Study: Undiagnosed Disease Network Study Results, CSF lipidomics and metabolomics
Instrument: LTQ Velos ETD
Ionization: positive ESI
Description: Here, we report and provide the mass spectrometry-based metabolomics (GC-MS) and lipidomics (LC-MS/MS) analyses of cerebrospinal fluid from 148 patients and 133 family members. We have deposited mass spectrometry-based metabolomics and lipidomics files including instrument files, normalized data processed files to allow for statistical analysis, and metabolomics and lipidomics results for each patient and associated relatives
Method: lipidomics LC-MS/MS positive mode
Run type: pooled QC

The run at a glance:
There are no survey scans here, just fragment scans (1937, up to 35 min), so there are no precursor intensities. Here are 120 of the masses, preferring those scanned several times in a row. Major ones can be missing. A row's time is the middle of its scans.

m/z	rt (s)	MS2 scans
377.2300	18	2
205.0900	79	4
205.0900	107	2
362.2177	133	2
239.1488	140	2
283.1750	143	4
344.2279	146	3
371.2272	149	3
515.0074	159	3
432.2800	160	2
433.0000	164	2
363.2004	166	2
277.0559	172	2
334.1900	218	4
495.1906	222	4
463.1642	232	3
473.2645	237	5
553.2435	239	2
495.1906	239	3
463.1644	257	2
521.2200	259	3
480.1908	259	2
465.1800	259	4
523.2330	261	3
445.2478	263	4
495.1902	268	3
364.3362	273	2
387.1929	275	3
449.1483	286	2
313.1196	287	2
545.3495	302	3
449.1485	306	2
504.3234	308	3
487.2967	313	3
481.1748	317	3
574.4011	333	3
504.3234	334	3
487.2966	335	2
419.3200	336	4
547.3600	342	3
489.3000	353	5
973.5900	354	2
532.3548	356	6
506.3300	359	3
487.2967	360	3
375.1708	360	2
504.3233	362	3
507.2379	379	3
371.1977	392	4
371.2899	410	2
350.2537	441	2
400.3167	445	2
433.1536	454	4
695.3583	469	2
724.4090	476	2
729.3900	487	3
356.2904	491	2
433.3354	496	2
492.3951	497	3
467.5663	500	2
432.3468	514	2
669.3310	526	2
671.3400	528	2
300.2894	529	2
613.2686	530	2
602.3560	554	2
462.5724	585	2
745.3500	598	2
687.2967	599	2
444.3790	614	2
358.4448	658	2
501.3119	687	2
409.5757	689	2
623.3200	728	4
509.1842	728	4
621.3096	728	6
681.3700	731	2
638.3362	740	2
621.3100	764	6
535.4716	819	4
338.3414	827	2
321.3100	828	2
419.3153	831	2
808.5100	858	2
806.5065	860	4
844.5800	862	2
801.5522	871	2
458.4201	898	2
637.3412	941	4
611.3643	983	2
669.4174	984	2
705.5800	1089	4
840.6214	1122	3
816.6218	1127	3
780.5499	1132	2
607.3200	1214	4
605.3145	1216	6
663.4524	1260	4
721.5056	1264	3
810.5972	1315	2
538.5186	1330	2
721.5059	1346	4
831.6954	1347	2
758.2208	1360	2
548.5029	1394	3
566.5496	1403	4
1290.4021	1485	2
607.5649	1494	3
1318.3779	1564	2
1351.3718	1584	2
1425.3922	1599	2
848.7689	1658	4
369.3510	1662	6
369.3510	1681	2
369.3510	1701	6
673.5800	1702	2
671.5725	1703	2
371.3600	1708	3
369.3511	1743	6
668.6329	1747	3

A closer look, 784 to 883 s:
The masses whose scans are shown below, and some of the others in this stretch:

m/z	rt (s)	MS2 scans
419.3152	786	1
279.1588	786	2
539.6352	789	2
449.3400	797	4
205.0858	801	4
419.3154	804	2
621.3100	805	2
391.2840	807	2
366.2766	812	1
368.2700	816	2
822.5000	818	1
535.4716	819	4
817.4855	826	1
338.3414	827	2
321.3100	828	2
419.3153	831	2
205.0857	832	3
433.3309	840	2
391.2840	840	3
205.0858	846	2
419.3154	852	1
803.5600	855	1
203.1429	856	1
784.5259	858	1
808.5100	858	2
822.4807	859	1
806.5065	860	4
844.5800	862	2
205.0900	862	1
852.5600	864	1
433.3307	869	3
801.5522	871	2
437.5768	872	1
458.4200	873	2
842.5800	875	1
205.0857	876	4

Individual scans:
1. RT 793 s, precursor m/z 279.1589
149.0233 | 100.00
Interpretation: Ion C16H23O4+, likely [M+H]+ of C16H22O4; structure open. Class: Benzene and substituted derivatives.
Ranked candidates for C16H22O4 [M+H]+:
- 30% Dibutyl phthalate, CCCCOC(=O)c1ccccc1C(=O)OCCCC
- 5% Diisobutyl phthalate, CC(C)COC(=O)c1ccccc1C(=O)OCC(C)C
- 5% Octyl hydrogen phthalate, CCCCCCCCOC(=O)c1ccccc1C(=O)O
- 60% not listed
Assigned peaks:
- 149.0233: C8H5O3+

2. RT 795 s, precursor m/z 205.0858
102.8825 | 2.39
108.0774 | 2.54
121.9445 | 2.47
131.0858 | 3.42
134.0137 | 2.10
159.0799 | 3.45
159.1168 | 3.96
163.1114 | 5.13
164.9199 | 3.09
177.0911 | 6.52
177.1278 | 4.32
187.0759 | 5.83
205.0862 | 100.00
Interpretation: Composition C12H13O3+; not identified further.

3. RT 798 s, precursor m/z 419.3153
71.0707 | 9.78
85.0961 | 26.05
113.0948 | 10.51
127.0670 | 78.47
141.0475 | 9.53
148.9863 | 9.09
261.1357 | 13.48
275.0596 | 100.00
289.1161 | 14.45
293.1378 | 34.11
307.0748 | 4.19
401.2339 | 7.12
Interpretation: Tentative composition C26H43O4+. A better scan would help confirm this. Much of the strong signal is not assigned to this ion.

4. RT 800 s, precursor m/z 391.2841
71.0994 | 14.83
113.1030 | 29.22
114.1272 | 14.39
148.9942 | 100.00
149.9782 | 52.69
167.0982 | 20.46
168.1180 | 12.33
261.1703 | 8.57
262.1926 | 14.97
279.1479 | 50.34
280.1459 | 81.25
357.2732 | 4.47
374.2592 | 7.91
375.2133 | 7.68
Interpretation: Tentative composition C24H39O4+. A better scan would help confirm this. Much of the strong signal is not assigned to this ion.

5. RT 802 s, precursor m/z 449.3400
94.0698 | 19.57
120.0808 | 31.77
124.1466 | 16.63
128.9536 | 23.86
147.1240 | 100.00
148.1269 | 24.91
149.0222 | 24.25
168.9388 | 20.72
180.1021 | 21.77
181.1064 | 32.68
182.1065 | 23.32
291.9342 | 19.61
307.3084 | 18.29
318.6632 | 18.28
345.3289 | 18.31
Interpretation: By mass alone: 147.1240 C5H15N4O+, 120.0808 C8H10N+. Often a marker: 120.0808 (phenylalanine immonium); isomers are possible. No confident formula. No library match.

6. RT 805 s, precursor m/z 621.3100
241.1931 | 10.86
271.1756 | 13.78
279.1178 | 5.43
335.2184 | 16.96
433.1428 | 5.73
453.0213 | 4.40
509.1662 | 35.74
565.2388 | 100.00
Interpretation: Composition C33H51O7P2+; not identified further. A better scan would help confirm this. Much of the strong signal is not assigned to this ion.

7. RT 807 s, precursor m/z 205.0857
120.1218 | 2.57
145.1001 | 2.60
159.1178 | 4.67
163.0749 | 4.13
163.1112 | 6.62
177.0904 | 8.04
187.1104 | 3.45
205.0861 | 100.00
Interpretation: Composition C12H13O3+; not identified further. A better scan would help confirm this.

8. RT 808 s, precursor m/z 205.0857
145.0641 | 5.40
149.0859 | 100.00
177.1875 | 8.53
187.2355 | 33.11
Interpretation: Tentative composition C12H13O3+. A better scan would help confirm this. Much of the strong signal is not assigned to this ion.

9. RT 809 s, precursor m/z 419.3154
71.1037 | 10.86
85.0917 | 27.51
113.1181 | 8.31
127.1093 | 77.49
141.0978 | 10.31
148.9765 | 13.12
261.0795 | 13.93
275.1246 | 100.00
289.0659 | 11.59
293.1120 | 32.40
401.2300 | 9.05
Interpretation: Composition C26H43O4+; not identified further. A better scan would help confirm this. Much of the strong signal is not assigned to this ion.

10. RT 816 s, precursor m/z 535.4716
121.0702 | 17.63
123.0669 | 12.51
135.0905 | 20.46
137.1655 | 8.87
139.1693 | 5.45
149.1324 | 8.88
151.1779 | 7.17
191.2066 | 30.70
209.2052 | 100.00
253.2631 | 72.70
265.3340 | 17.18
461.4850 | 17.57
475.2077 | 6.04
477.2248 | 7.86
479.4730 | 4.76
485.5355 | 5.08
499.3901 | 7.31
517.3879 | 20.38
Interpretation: Tentative composition C34H63O4+.

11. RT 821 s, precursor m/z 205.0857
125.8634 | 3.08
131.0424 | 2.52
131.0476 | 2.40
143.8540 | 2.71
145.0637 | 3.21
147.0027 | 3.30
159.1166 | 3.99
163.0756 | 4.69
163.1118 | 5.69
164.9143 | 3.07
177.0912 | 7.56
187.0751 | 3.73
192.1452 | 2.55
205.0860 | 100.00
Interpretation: Composition C12H13O3+; not identified further.

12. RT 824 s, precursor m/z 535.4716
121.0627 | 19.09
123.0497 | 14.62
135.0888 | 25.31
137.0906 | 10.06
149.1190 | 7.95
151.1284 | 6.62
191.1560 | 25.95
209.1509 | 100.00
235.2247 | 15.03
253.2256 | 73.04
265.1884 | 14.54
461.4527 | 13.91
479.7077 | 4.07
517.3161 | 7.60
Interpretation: Composition C34H63O4+; not identified further. A better scan would help confirm this.

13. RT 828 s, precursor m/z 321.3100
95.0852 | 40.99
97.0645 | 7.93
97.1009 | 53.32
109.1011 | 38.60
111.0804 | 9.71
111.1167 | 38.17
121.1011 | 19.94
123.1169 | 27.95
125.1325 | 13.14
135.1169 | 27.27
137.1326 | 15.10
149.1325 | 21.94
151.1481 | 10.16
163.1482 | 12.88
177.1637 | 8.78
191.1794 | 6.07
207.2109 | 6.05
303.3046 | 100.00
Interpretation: By mass alone: 121.1011 C9H13+, 111.1167 C8H15+, 111.0804 C7H11O+, 109.1011 C8H13+, 97.1009 C7H13+, 97.0645 C6H9O+, 95.0852 C7H11+. No confident formula. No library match.

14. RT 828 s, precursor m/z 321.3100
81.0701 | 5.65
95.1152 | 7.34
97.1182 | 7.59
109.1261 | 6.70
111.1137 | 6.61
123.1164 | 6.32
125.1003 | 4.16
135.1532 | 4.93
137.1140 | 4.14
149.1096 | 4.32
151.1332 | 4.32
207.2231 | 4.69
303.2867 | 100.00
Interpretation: By mass alone: 81.0701 C6H9+. No confident formula. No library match.

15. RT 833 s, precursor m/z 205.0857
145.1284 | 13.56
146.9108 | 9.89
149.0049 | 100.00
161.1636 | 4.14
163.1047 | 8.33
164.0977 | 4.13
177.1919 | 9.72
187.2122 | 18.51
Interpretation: Tentative composition C12H13O3+. A better scan would help confirm this. Much of the strong signal is not assigned to this ion.

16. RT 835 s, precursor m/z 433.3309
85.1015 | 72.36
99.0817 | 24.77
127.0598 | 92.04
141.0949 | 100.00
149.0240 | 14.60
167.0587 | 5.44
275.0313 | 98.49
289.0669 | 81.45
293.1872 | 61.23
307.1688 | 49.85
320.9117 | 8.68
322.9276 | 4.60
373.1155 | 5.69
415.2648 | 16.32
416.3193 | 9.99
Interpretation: Tentative composition C27H45O4+. Much of the strong signal is not assigned to this ion.

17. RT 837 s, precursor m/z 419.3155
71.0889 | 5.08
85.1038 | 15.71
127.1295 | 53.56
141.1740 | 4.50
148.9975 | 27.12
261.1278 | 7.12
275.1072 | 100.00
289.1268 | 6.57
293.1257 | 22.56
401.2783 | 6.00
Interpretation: Tentative composition C26H43O4+. A better scan would help confirm this. Much of the strong signal is not assigned to this ion.

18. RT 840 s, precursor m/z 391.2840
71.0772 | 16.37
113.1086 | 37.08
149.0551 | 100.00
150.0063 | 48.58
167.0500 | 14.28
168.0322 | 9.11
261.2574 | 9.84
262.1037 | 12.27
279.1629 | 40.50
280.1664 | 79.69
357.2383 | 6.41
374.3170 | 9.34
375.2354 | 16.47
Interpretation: Tentative composition C24H39O4+. Much of the strong signal is not assigned to this ion.

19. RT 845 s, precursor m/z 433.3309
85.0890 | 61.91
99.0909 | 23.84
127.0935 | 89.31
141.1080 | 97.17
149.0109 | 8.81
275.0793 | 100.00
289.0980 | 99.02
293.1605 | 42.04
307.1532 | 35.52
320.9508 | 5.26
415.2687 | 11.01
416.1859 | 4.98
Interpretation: Tentative composition C27H45O4+. A better scan would help confirm this. Much of the strong signal is not assigned to this ion.

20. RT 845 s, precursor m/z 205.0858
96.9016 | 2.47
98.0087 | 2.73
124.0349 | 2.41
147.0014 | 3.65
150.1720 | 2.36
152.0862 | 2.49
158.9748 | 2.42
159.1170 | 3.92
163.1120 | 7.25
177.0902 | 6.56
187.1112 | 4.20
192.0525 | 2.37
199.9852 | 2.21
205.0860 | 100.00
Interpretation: Composition C12H13O3+; not identified further. A better scan would help confirm this.

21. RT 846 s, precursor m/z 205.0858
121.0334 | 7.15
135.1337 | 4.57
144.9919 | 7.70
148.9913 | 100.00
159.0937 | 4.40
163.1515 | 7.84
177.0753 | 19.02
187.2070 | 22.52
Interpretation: Tentative composition C12H13O3+. A better scan would help confirm this. Much of the strong signal is not assigned to this ion.

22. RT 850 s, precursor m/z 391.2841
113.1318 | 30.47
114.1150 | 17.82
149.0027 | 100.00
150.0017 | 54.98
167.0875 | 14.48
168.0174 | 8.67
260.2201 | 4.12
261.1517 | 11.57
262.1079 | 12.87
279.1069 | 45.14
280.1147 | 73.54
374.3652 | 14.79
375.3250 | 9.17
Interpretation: Tentative composition C24H39O4+. Much of the strong signal is not assigned to this ion.

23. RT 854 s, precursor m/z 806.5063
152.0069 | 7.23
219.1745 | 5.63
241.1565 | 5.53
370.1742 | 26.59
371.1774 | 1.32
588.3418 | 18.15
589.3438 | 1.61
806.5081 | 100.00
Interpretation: Tentatively CC(C)Cc1cc(Cn2c(=O)n(Cc3cc(CC(C)C)c(O)c(C(C)(C)C)c3)c(=O)n(Cc3cc(CC(C)C)c(O)c(C(C)(C)C)c3)c2=O)cc(C(C)(C)C)c1O or a related isomer (C48H69N3O6, [M+Na]+). Class: Benzene and substituted derivatives.
Assigned peaks:
- 806.5081: C48H69N3NaO6+ (precursor)
- 370.1742: C18H25N3NaO4+
- 241.1565: C15H22NaO+
- 219.1745: C15H23O+
- 152.0069: C3H3N3NaO3+

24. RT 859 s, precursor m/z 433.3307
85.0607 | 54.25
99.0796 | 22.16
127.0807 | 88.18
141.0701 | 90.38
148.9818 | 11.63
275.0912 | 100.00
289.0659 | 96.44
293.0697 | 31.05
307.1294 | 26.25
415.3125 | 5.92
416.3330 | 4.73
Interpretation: Tentative composition C27H45O4+. A better scan would help confirm this. Much of the strong signal is not assigned to this ion.

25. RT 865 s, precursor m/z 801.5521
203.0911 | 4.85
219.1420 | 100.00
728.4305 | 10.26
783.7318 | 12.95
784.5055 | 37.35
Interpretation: Tentative composition C48H73N4O6+. Another ion of the same compound would help confirm this. Much of the strong signal is not assigned to this ion.

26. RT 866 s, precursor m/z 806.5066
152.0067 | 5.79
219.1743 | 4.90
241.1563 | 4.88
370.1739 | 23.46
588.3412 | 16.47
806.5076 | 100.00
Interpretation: Tentatively CC(C)Cc1cc(Cn2c(=O)n(Cc3cc(CC(C)C)c(O)c(C(C)(C)C)c3)c(=O)n(Cc3cc(CC(C)C)c(O)c(C(C)(C)C)c3)c2=O)cc(C(C)(C)C)c1O or a related isomer (C48H69N3O6, [M+Na]+).
Assigned peaks:
- 806.5076: C48H69N3NaO6+ (precursor)
- 370.1739: C18H25N3NaO4+
- 241.1563: C15H22NaO+
- 219.1743: C15H23O+
- 152.0067: C3H3N3NaO3+

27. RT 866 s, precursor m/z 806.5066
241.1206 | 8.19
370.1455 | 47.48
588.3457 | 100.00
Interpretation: Ion C48H69N3NaO6+, likely [M+Na]+ of C48H69N3O6; structure open. A better scan would help confirm this.
Assigned peaks:
- 588.3457: C38H47NNaO3+
- 370.1455: C27H18N2+•
- 241.1206: C14H18NaO2+

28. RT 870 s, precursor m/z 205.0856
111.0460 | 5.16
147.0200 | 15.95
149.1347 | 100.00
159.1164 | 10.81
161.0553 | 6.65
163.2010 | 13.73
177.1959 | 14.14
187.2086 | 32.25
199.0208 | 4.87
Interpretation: Tentative composition C12H13O3+. A better scan would help confirm this. Much of the strong signal is not assigned to this ion.

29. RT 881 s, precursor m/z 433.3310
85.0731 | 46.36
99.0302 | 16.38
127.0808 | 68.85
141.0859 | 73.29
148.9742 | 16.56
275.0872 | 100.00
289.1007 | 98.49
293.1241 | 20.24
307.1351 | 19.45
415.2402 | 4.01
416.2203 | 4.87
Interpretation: Tentative composition C27H45O4+. A better scan would help confirm this. Much of the strong signal is not assigned to this ion.

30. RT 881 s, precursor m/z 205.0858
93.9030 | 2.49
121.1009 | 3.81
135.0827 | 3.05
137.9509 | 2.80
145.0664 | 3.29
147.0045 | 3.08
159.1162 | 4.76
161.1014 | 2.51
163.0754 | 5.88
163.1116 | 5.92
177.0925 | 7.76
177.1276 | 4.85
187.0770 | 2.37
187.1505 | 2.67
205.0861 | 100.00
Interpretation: Tentative composition C12H13O3+. A better scan would help confirm this.

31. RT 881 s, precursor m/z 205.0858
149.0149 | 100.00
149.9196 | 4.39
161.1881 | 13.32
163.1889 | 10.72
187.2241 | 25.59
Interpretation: Tentative composition C12H13O3+. Much of the strong signal is not assigned to this ion.

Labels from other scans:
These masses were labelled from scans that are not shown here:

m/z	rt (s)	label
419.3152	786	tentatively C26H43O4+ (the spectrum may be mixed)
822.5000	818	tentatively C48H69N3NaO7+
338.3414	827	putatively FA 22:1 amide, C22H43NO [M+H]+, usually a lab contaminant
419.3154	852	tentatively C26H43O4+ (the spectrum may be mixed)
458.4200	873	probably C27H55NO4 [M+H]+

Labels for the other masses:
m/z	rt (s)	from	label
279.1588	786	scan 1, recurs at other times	probably C16H22O4 [M+H]+ (perhaps background, or a peak's tail)
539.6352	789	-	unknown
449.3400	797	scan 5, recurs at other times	unknown (perhaps background, or a peak's tail)
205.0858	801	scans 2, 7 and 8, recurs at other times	probably C12H13O3+ (perhaps background, or a peak's tail)
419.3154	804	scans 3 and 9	tentatively C26H43O4+ (the spectrum may be mixed)
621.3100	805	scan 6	probably C33H51O7P2+ (the spectrum may be mixed)
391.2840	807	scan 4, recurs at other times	tentatively C24H39O4+ (the spectrum may be mixed) (perhaps background, or a peak's tail)
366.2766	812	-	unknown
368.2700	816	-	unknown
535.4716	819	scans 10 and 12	tentatively C34H63O4+
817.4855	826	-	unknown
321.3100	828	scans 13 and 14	unknown
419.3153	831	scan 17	tentatively C26H43O4+ (the spectrum may be mixed)
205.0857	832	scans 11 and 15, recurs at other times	probably C12H13O3+ (perhaps background, or a peak's tail)
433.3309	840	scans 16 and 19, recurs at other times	tentatively C27H45O4+ (the spectrum may be mixed) (perhaps background, or a peak's tail)
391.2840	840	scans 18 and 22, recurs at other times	tentatively C24H39O4+ (the spectrum may be mixed) (perhaps background, or a peak's tail)
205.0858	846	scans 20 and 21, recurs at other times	probably C12H13O3+ (perhaps background, or a peak's tail)
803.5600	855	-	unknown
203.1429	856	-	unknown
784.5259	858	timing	probably [M+H]+ of the molecule that gives 806.5065 (C48H69N3O6), usually a lab contaminant
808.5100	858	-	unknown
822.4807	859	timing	probably [M+K]+ of the molecule that gives 806.5065 (C48H69N3O6), usually a lab contaminant
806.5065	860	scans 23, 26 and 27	tentatively CC(C)Cc1cc(Cn2c(=O)n(Cc3cc(CC(C)C)c(O)c(C(C)(C)C)c3)c(=O)n(Cc3cc(CC(C)C)c(O)c(C(C)(C)C)c3)c2=O)cc(C(C)(C)C)c1O or an isomer, C48H69N3O6 [M+Na]+, usually a lab contaminant
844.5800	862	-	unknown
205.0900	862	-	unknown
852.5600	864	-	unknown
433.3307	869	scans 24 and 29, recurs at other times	tentatively C27H45O4+ (the spectrum may be mixed) (perhaps background, or a peak's tail)
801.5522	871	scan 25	tentatively C48H73N4O6+ (the spectrum may be mixed)
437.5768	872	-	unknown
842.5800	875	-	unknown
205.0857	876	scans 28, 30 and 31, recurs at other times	tentatively C12H13O3+ (the spectrum may be mixed) (perhaps background, or a peak's tail)

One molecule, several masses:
- At 860 s, 3 masses probably come from one molecule, tentatively CC(C)Cc1cc(Cn2c(=O)n(Cc3cc(CC(C)C)c(O)c(C(C)(C)C)c3)c(=O)n(Cc3cc(CC(C)C)c(O)c(C(C)(C)C)c3)c2=O)cc(C(C)(C)C)c1O or an isomer (C48H69N3O6), usually a lab contaminant: 806.5065 [M+Na]+, 784.5259 [M+H]+ and 822.4807 [M+K]+.